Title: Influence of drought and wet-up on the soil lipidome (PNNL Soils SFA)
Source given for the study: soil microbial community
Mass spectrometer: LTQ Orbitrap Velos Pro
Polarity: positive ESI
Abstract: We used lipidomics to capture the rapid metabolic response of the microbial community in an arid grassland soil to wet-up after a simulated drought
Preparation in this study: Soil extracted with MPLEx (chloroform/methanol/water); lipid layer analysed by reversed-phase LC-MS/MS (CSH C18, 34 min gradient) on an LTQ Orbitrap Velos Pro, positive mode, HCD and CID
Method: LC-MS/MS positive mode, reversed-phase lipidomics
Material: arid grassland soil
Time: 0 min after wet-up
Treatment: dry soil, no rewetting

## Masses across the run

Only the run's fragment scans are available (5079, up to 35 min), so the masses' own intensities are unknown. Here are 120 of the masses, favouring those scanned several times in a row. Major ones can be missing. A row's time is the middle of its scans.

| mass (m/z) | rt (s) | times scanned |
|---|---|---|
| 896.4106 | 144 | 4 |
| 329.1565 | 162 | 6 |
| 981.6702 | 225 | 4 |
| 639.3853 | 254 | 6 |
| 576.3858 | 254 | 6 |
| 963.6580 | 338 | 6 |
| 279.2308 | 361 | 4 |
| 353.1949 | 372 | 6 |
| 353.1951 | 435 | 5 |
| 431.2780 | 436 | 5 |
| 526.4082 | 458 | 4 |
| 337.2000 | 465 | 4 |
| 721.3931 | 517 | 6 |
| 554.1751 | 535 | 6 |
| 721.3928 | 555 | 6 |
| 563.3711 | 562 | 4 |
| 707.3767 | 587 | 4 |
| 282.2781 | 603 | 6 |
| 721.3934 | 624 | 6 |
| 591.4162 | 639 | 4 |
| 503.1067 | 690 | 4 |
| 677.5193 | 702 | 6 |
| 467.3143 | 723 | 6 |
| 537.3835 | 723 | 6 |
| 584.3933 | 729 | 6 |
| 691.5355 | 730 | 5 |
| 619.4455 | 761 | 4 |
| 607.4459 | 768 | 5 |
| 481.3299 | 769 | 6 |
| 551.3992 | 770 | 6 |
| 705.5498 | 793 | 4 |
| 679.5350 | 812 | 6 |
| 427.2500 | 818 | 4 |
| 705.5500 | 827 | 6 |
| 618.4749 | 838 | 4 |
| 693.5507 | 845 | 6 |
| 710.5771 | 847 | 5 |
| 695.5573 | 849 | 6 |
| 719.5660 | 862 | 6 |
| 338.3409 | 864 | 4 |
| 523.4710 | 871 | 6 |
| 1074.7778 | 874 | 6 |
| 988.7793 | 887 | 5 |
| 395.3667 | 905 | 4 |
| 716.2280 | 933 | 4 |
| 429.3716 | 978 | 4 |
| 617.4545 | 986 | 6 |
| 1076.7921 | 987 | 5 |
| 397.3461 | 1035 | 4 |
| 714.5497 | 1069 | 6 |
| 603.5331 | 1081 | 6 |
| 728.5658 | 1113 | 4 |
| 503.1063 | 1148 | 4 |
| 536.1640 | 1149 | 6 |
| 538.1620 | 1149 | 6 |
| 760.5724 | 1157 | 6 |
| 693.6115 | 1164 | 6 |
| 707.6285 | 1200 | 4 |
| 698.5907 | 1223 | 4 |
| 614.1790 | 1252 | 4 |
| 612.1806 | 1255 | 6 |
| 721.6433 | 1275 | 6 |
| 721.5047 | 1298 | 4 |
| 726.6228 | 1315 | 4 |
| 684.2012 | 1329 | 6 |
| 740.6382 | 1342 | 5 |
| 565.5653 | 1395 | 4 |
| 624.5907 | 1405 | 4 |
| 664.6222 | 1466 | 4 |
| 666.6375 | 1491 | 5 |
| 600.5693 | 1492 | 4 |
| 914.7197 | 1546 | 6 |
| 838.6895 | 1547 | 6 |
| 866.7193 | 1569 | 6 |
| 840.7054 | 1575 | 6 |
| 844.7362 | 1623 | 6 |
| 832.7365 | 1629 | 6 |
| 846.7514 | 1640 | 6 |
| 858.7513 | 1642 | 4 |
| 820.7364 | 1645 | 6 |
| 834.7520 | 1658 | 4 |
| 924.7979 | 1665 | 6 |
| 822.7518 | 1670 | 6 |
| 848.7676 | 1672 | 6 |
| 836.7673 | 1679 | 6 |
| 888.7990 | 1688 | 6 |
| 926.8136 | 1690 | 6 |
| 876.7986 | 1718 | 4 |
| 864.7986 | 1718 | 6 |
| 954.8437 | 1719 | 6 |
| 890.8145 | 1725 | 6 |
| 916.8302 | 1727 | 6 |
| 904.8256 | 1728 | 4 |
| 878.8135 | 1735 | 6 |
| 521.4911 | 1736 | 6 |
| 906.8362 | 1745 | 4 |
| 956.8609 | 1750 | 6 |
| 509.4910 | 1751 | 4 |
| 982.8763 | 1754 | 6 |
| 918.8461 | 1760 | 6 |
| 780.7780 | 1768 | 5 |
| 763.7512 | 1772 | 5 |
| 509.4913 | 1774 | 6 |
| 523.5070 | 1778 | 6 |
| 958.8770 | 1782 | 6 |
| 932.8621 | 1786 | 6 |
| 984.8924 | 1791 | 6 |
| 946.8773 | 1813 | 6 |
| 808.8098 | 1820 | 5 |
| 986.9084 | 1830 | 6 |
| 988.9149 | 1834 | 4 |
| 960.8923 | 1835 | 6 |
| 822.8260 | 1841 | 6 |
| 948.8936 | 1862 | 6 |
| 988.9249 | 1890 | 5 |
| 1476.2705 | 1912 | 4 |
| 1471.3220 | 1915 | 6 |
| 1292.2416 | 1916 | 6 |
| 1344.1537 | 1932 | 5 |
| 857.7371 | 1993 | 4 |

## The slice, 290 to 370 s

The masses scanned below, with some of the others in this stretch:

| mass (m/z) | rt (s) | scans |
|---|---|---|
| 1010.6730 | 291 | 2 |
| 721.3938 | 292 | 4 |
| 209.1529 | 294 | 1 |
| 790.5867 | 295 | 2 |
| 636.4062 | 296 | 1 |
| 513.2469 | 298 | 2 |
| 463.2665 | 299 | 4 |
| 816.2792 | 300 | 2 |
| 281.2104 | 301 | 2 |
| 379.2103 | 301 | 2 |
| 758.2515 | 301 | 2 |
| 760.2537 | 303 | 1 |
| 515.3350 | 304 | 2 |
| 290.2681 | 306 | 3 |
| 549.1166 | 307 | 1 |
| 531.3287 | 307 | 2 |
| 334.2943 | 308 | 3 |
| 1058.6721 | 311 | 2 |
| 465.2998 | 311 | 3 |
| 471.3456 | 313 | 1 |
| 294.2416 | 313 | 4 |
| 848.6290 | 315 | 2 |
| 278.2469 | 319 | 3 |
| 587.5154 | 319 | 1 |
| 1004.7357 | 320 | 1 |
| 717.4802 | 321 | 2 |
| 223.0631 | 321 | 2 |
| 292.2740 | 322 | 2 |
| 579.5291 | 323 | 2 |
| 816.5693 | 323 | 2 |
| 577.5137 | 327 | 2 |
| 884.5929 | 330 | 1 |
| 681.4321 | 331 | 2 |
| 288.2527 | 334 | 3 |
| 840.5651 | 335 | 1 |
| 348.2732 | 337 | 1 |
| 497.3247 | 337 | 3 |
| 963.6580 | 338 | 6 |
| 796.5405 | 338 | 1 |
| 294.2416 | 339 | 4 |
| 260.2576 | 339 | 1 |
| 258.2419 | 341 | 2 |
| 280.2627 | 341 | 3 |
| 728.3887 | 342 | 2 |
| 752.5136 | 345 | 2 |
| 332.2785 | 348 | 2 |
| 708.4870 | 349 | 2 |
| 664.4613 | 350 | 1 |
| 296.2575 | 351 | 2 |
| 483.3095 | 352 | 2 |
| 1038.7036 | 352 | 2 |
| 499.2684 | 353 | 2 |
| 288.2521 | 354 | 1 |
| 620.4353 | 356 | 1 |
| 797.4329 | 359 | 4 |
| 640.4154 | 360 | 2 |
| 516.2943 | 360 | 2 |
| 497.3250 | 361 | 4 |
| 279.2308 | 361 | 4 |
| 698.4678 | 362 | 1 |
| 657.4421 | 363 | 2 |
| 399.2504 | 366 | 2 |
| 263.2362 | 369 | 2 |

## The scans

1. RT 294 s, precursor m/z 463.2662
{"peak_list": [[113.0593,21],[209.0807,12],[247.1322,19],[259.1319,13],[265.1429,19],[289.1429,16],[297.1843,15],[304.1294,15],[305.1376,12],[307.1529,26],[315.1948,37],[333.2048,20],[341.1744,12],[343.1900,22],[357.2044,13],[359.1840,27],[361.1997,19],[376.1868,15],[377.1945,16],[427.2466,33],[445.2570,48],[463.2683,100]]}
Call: Likely formula C26H38O7 ([M+H]+, ion C26H39O7+).
Assigned peaks: 463.2683 C26H39O7+ (precursor); 445.2570 C26H37O6+ loss of H2O; 427.2466 C26H35O5+ loss of 2 H2O; 377.1945 C21H29O6+ loss of C5H10O; 376.1868 C21H28O6+•; 361.1997 C21H29O5+; 359.1840 C21H27O5+; 357.2044 C22H29O4+; 343.1900 C21H27O4+; 333.2048 C20H29O4+; 315.1948 C20H27O3+; 307.1529 C17H23O5+; 305.1376 C17H21O5+; 304.1294 C17H20O5+•; 297.1843 C20H25O2+; 289.1429 C17H21O4+; 265.1429 C15H21O4+; 259.1319 C16H19O3+; 247.1322 C15H19O3+; 209.0807 C11H13O4+; 113.0593 C6H9O2+

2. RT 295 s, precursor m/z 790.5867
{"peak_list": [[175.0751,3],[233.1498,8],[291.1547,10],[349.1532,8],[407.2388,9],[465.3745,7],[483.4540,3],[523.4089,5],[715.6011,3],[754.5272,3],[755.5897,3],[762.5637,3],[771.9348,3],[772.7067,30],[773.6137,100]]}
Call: Composition C39H84NO14+; not identified further. This scan alone may not settle the call. Much of the strong signal is not assigned to this ion.

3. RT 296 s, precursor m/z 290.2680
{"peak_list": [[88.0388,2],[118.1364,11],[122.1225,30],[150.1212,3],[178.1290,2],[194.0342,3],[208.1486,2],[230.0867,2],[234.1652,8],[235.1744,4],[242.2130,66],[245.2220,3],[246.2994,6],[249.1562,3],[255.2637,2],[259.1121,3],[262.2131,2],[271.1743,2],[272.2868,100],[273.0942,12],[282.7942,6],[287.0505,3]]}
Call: Best ion formula, uncertain: C16H36NO3+. This scan alone may not settle the call. Much of the strong signal is not assigned to this ion.

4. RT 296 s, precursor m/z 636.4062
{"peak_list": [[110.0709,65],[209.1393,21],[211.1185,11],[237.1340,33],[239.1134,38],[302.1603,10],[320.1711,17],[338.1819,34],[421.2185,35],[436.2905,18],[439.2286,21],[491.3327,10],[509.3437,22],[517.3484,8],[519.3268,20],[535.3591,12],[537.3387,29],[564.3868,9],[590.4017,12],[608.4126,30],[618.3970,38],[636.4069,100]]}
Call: Likely formula C31H53N7O7 ([M+H]+, ion C31H54N7O7+).
Assigned peaks: 636.4069 C31H54N7O7+ (precursor); 618.3970 C31H52N7O6+ loss of H2O; 608.4126 C30H54N7O6+ loss of CO; 590.4017 C30H52N7O5+ loss of CH2O2; 537.3387 C26H45N6O6+ loss of C5H9NO; 535.3591 C27H47N6O5+; 519.3268 C26H43N6O5+; 517.3484 C27H45N6O4+; 509.3437 C25H45N6O5+; 491.3327 C25H43N6O4+; 439.2286 C19H31N6O6+; 436.2905 C22H38N5O4+; 421.2185 C19H29N6O5+; 338.1819 C15H24N5O4+; 320.1711 C15H22N5O3+; 302.1603 C15H20N5O2+; 239.1134 C10H15N4O3+; 237.1340 C11H17N4O2+; 211.1185 C9H15N4O2+; 209.1393 C10H17N4O+; 110.0709 C5H8N3+

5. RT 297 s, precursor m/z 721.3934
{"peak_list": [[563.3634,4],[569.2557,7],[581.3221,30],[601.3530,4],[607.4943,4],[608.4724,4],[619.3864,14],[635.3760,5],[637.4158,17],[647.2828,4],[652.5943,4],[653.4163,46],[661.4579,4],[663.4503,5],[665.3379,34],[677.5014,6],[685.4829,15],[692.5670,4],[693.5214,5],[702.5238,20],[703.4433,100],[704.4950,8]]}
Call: Best ion formula, uncertain: C43H53N4O6+. Much of the strong signal is not assigned to this ion.

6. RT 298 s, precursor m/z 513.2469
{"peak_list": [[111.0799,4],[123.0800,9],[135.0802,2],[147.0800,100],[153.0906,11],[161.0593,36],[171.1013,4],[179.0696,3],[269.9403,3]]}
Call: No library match. Candidate ion formulas, none certain: C29H37O8+ 0.84. Under C29H37O8+: fragments: 161.0593 C10H9O2+, 153.0906 C9H13O2+, 147.0800 C10H11O+, 123.0800 C8H11O+.

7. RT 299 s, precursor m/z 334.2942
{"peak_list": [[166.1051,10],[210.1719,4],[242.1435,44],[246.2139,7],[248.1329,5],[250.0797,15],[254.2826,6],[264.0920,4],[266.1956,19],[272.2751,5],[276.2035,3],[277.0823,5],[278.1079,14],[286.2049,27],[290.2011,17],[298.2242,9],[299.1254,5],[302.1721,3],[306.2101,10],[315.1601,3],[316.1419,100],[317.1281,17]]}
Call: Best ion formula, uncertain: C18H40NO4+. This scan alone may not settle the call. Much of the strong signal is not assigned to this ion.

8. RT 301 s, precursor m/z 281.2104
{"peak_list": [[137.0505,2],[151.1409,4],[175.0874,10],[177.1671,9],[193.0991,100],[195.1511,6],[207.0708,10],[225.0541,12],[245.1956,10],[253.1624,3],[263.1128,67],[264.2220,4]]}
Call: Composition C17H29O3+; not identified further. This scan alone may not settle the call. Much of the strong signal is not assigned to this ion.

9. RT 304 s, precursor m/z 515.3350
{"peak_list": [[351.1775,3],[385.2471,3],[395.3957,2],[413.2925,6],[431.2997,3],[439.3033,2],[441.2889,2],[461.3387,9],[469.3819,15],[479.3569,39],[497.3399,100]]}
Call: Composition C31H47O6+; not identified further. This scan alone may not settle the call. Much of the strong signal is not assigned to this ion.

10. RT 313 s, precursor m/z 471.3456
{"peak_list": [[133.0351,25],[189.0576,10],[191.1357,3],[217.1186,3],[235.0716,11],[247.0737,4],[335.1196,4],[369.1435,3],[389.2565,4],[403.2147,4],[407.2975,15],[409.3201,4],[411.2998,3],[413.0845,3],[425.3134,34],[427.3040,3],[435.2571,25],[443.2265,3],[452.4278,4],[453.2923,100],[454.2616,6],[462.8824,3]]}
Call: Best ion formula, uncertain: C30H47O4+. Much of the strong signal is not assigned to this ion.

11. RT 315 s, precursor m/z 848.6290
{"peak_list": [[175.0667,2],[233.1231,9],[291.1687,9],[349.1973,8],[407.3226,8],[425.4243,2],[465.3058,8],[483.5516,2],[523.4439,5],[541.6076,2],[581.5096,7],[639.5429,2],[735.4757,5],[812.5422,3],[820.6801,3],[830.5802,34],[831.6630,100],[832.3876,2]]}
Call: Composition C42H90NO15+; not identified further. This scan alone may not settle the call. Much of the strong signal is not assigned to this ion.

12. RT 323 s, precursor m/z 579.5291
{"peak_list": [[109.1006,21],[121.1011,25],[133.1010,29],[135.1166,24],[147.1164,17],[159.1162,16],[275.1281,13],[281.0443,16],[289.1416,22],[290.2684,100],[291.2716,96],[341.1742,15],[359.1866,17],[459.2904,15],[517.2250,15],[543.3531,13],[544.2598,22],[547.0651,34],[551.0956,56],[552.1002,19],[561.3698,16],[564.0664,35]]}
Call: Possibly a dimer of the ion at 290.2684. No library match. No confident formula. Low-mass fragments fit 159.1162 C12H15+, 147.1164 C11H15+, 135.1166 C10H15+, 133.1010 C10H13+, 121.1011 C9H13+, 109.1006 C8H13+.

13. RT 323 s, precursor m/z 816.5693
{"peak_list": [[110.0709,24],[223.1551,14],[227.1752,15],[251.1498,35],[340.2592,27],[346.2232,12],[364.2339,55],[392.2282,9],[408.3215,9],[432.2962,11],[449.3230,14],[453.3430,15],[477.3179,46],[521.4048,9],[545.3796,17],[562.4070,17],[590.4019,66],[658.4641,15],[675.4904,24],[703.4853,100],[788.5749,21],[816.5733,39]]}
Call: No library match. No confident formula. Losses from the precursor: CO to 788.5749. Low-mass fragments fit 110.0709 C5H8N3+.

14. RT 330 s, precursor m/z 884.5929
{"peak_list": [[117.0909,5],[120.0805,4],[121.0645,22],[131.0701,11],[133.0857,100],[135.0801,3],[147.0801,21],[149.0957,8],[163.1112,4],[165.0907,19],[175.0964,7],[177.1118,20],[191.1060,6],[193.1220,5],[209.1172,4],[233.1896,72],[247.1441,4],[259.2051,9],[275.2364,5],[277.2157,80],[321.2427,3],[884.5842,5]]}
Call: Likely formula C44H82O16 ([M+NH4]+, ion C44H86NO16+).
Assigned peaks: 884.5842 C44H86NO16+ (precursor); 277.2157 C18H29O2+; 275.2364 C19H31O+; 259.2051 C18H27O+; 233.1896 C16H25O+; 209.1172 C12H17O3+; 193.1220 C12H17O2+; 191.1060 C12H15O2+; 177.1118 C8H17O4+; 175.0964 C8H15O4+; 165.0907 C10H13O2+; 163.1112 C11H15O+; 149.0957 C10H13O+; 147.0801 C10H11O+; 133.0857 C6H13O3+; 131.0701 C6H11O3+; 121.0645 C8H9O+; 117.0909 C6H13O2+
Candidates for C44H82O16 [M+NH4]+, with the chance of each: 42% CC(C)(C)CC(C)(C)c1ccc(OCCOCCOCCOCCOCCOCCOCCOCCOCCOCCOCCOCCOCCOCCOCCO)cc1; 12% CCCCCCCCc1ccc(OCCOCCOCCOCCOCCOCCOCCOCCOCCOCCOCCOCCOCCOCCOCCO)cc1; 46% something else

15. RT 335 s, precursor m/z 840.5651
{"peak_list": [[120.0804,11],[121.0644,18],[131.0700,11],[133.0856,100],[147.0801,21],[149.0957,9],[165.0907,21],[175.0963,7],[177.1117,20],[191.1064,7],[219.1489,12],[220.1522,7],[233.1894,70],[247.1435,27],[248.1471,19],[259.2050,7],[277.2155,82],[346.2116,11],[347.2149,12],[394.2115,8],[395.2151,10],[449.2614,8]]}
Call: Likely formula C42H78O15 ([M+NH4]+, ion C42H82NO15+).
Assigned peaks: 346.2116 C21H30O4+•; 277.2155 C18H29O2+; 259.2050 C18H27O+; 233.1894 C16H25O+; 191.1064 C12H15O2+; 177.1117 C8H17O4+; 175.0963 C8H15O4+; 165.0907 C10H13O2+; 149.0957 C10H13O+; 147.0801 C10H11O+; 133.0856 C6H13O3+; 131.0700 C6H11O3+; 121.0644 C8H9O+
Candidates for C42H78O15 [M+NH4]+, with the chance of each: 45% Triton X-100.14, CC(C)(C)CC(C)(C)c1ccc(OCCOCCOCCOCCOCCOCCOCCOCCOCCOCCOCCOCCOCCOCCO)cc1; 15% CCCCCCCCc1ccc(OCCOCCOCCOCCOCCOCCOCCOCCOCCOCCOCCOCCOCCOCCO)cc1; 40% something else

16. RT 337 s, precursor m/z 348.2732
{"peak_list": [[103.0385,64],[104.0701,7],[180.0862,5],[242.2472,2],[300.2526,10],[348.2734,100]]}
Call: Best ion formula, uncertain: C18H38NO5+.
Assigned peaks: 348.2734 C18H38NO5+ (precursor); 300.2526 C17H34NO3+ loss of CH4O2; 180.0862 C6H14NO5+; 104.0701 C4H10NO2+; 103.0385 C4H7O3+

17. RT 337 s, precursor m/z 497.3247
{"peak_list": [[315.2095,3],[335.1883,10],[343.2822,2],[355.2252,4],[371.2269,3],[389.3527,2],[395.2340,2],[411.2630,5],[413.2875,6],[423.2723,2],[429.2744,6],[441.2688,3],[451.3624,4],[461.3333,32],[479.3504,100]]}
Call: Best ion formula, uncertain: C31H45O5+. This scan alone may not settle the call. Much of the strong signal is not assigned to this ion.

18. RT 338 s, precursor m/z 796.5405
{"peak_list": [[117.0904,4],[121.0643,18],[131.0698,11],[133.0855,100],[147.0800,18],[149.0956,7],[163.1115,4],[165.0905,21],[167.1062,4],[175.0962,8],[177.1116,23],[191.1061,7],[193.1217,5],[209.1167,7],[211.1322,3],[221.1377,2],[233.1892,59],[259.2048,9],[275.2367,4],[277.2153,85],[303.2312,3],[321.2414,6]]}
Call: Likely formula C40H74O14 ([M+NH4]+, ion C40H78NO14+).
Assigned peaks: 321.2414 C20H33O3+; 277.2153 C18H29O2+; 259.2048 C18H27O+; 233.1892 C16H25O+; 209.1167 C12H17O3+; 193.1217 C12H17O2+; 191.1061 C12H15O2+; 177.1116 C8H17O4+; 175.0962 C8H15O4+; 165.0905 C10H13O2+; 163.1115 C11H15O+; 149.0956 C10H13O+; 147.0800 C10H11O+; 133.0855 C6H13O3+; 131.0698 C6H11O3+; 121.0643 C8H9O+
Candidates for C40H74O14 [M+NH4]+, with the chance of each: 46% Triton X-100.13, CC(C)(C)CC(C)(C)c1ccc(OCCOCCOCCOCCOCCOCCOCCOCCOCCOCCOCCOCCOCCO)cc1; 13% CCCCCCCCc1ccc(OCCOCCOCCOCCOCCOCCOCCOCCOCCOCCOCCOCCOCCO)cc1; 41% something else

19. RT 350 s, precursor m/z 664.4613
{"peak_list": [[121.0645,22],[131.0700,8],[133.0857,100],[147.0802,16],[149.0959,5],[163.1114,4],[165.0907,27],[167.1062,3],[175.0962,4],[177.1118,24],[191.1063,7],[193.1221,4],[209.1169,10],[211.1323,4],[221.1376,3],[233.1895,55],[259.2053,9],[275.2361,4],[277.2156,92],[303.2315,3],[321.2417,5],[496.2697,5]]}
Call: Likely formula C34H62O11 ([M+NH4]+, ion C34H66NO11+). Likely class: Benzene and substituted derivatives.
Assigned peaks: 321.2417 C20H33O3+; 277.2156 C18H29O2+; 275.2361 C19H31O+; 259.2053 C18H27O+; 233.1895 C16H25O+; 209.1169 C12H17O3+; 191.1063 C12H15O2+; 177.1118 C8H17O4+; 175.0962 C8H15O4+; 165.0907 C10H13O2+; 163.1114 C11H15O+; 149.0959 C10H13O+; 147.0802 C10H11O+; 133.0857 C6H13O3+; 131.0700 C6H11O3+; 121.0645 C8H9O+
Candidates for C34H62O11 [M+NH4]+, with the chance of each: 47% Oxtoxynol-10, CC(C)(C)CC(C)(C)c1ccc(OCCOCCOCCOCCOCCOCCOCCOCCOCCOCCO)cc1; 9% CCCCCCCCc1ccc(OCCOCCOCCOCCOCCOCCOCCOCCOCCOCCO)cc1; 3% CCCCCC(C)(C)c1ccc(OCCOCCOCCOCCOCCOCCOCCOCCOCCOCCO)cc1; 41% something else

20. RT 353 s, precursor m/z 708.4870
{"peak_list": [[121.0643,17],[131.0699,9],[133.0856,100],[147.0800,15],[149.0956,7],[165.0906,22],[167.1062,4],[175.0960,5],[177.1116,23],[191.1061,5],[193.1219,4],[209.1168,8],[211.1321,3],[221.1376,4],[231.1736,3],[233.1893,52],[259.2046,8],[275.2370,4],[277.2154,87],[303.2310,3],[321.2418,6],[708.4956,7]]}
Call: Likely formula C36H66O12 ([M+NH4]+, ion C36H70NO12+).
Assigned peaks: 708.4956 C36H70NO12+ (precursor); 321.2418 C20H33O3+; 277.2154 C18H29O2+; 259.2046 C18H27O+; 233.1893 C16H25O+; 209.1168 C12H17O3+; 191.1061 C12H15O2+; 177.1116 C8H17O4+; 175.0960 C8H15O4+; 165.0906 C10H13O2+; 149.0956 C10H13O+; 147.0800 C10H11O+; 133.0856 C6H13O3+; 131.0699 C6H11O3+; 121.0643 C8H9O+
Candidates for C36H66O12 [M+NH4]+, with the chance of each: 44% Octoxynol-11, CC(C)(C)CC(C)(C)c1ccc(OCCOCCOCCOCCOCCOCCOCCOCCOCCOCCOCCO)cc1; 20% CCCCCCCCc1ccc(OCCOCCOCCOCCOCCOCCOCCOCCOCCOCCOCCO)cc1; 36% something else

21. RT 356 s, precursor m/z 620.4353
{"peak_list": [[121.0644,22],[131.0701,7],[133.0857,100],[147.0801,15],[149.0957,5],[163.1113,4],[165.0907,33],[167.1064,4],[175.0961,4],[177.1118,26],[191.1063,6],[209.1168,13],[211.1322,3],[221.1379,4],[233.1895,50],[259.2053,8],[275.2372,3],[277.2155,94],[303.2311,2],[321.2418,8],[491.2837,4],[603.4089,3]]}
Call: Likely formula C32H58O10 ([M+NH4]+, ion C32H62NO10+). Likely class: Benzene and substituted derivatives.
Assigned peaks: 491.2837 C24H43O10+; 321.2418 C20H33O3+; 277.2155 C18H29O2+; 259.2053 C18H27O+; 233.1895 C16H25O+; 209.1168 C12H17O3+; 191.1063 C12H15O2+; 177.1118 C8H17O4+; 175.0961 C8H15O4+; 165.0907 C10H13O2+; 149.0957 C10H13O+; 147.0801 C10H11O+; 133.0857 C6H13O3+; 131.0701 C6H11O3+; 121.0644 C8H9O+
Candidates for C32H58O10 [M+NH4]+, with the chance of each: 44% Igepal CA, CC(C)(C)CC(C)(C)c1ccc(OCCOCCOCCOCCOCCOCCOCCOCCOCCO)cc1; 14% CCCCCCCCc1ccc(OCCOCCOCCOCCOCCOCCOCCOCCOCCO)cc1; 42% something else

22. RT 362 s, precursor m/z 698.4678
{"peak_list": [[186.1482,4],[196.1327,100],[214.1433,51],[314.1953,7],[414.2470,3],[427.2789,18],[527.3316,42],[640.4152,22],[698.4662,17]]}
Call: Composition C35H64N5O9+; not identified further. Another ion of the same compound would help confirm this.
Assigned peaks: 698.4662 C35H64N5O9+ (precursor); 640.4152 C33H58N3O9+ loss of C2H6N2; 527.3316 C27H47N2O8+; 427.2789 C22H39N2O6+; 314.1953 C16H28NO5+; 214.1433 C11H20NO3+; 196.1327 C11H18NO2+; 186.1482 C10H20NO2+

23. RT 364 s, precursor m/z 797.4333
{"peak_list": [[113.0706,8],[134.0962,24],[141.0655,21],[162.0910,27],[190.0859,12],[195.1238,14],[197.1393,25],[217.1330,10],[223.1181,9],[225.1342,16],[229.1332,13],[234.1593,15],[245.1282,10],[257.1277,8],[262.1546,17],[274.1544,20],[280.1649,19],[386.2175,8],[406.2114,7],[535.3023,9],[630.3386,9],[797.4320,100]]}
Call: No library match. No confident formula. Low-mass fragments fit 141.0655 C6H9N2O2+, 134.0962 C9H12N+, 113.0706 C5H9N2O+.

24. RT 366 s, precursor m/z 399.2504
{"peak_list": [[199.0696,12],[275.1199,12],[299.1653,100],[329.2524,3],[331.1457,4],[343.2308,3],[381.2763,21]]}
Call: Best ion formula, uncertain: C18H40O7P+. This scan alone may not settle the call. Much of the strong signal is not assigned to this ion.

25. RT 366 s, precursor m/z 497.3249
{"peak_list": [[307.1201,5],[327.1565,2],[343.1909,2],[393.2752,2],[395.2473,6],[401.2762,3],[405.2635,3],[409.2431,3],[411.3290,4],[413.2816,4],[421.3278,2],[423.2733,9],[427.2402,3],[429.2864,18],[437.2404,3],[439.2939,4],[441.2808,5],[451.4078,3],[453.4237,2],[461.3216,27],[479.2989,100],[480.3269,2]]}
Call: Composition C31H45O5+; not identified further. This scan alone may not settle the call. Much of the strong signal is not assigned to this ion.

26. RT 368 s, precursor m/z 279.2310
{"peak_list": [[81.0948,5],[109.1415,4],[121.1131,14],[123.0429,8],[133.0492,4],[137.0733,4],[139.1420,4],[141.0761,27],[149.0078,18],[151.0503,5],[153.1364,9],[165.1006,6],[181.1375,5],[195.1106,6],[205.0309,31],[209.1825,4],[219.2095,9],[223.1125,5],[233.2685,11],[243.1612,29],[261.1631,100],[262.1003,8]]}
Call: Composition C18H31O2+; not identified further. This scan alone may not settle the call. Much of the strong signal is not assigned to this ion.

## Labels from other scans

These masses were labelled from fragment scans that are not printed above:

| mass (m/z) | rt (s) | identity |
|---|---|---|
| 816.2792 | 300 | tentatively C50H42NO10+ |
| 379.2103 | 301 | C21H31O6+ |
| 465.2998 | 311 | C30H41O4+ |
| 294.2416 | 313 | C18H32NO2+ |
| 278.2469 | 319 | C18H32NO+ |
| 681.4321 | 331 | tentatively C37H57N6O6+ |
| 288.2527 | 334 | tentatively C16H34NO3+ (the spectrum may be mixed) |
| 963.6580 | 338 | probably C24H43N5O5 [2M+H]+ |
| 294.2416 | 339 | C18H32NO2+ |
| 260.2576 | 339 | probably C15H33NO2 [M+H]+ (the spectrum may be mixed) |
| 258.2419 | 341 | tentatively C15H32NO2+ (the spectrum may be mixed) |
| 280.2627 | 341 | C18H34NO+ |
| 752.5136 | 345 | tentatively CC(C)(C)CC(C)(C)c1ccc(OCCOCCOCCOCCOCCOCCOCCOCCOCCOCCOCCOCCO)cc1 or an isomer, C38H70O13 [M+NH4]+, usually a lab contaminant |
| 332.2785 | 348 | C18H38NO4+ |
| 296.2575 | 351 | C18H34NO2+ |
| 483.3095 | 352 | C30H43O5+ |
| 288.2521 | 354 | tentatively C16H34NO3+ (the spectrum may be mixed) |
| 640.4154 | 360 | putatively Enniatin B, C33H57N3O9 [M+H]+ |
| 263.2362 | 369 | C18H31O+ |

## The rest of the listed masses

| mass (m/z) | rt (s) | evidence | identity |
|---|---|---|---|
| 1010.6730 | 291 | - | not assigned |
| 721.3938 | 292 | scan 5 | tentatively C43H53N4O6+ (the spectrum may be mixed) |
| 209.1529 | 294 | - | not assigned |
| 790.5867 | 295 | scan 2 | probably C39H84NO14+ (the spectrum may be mixed) |
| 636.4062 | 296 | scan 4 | probably C31H53N7O7 [M+H]+ |
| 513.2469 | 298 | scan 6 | not assigned |
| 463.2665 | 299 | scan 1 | probably C26H38O7 [M+H]+ |
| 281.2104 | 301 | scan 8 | probably C17H29O3+ (the spectrum may be mixed) |
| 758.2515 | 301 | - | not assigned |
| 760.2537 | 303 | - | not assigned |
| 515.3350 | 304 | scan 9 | probably C31H47O6+ (the spectrum may be mixed) |
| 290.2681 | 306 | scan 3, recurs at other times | tentatively C16H36NO3+ (the spectrum may be mixed) (perhaps background, or a peak's tail) |
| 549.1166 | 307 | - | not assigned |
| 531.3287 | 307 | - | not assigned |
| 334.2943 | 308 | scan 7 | tentatively C18H40NO4+ (the spectrum may be mixed) |
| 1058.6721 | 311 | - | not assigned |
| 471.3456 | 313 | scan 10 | tentatively C30H47O4+ (the spectrum may be mixed) |
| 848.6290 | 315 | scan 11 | probably C42H90NO15+ (the spectrum may be mixed) |
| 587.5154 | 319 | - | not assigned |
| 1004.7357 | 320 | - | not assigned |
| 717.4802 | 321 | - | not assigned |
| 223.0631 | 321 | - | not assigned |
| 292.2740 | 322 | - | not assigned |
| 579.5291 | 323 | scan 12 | not assigned |
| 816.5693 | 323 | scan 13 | not assigned |
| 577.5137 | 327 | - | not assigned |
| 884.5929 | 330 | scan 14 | probably C44H82O16 [M+NH4]+, in a PEG-type series, so probably a contaminant |
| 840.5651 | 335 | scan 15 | probably C42H78O15 [M+NH4]+, in a PEG-type series, so probably a contaminant |
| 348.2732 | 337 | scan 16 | tentatively C18H38NO5+ |
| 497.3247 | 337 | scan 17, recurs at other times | tentatively C31H45O5+ (the spectrum may be mixed) (perhaps background, or a peak's tail) |
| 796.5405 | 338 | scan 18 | probably C40H74O14 [M+NH4]+, in a PEG-type series, so probably a contaminant |
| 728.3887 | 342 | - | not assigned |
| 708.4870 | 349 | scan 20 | probably C36H66O12 [M+NH4]+, in a PEG-type series, so probably a contaminant |
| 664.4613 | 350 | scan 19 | probably C34H62O11 [M+NH4]+, in a PEG-type series, so probably a contaminant |
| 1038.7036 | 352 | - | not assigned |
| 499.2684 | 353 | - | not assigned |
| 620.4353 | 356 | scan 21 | probably C32H58O10 [M+NH4]+, in a PEG-type series, so probably a contaminant |
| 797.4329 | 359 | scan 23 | not assigned |
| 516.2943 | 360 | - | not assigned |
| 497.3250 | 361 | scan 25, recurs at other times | probably C31H45O5+ (the spectrum may be mixed) (perhaps background, or a peak's tail) |
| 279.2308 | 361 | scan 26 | probably C18H31O2+ (the spectrum may be mixed) |
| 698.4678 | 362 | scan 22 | probably C35H64N5O9+ |
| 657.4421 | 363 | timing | probably [M+NH4]+ of the molecule that gives 640.4154 (putatively Enniatin B) |
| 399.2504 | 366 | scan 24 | tentatively C18H40O7P+ (the spectrum may be mixed) |

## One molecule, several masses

- At 360 s, 2 masses probably come from one molecule, putatively Enniatin B (C33H57N3O9): 640.4154 [M+H]+ and 657.4421 [M+NH4]+.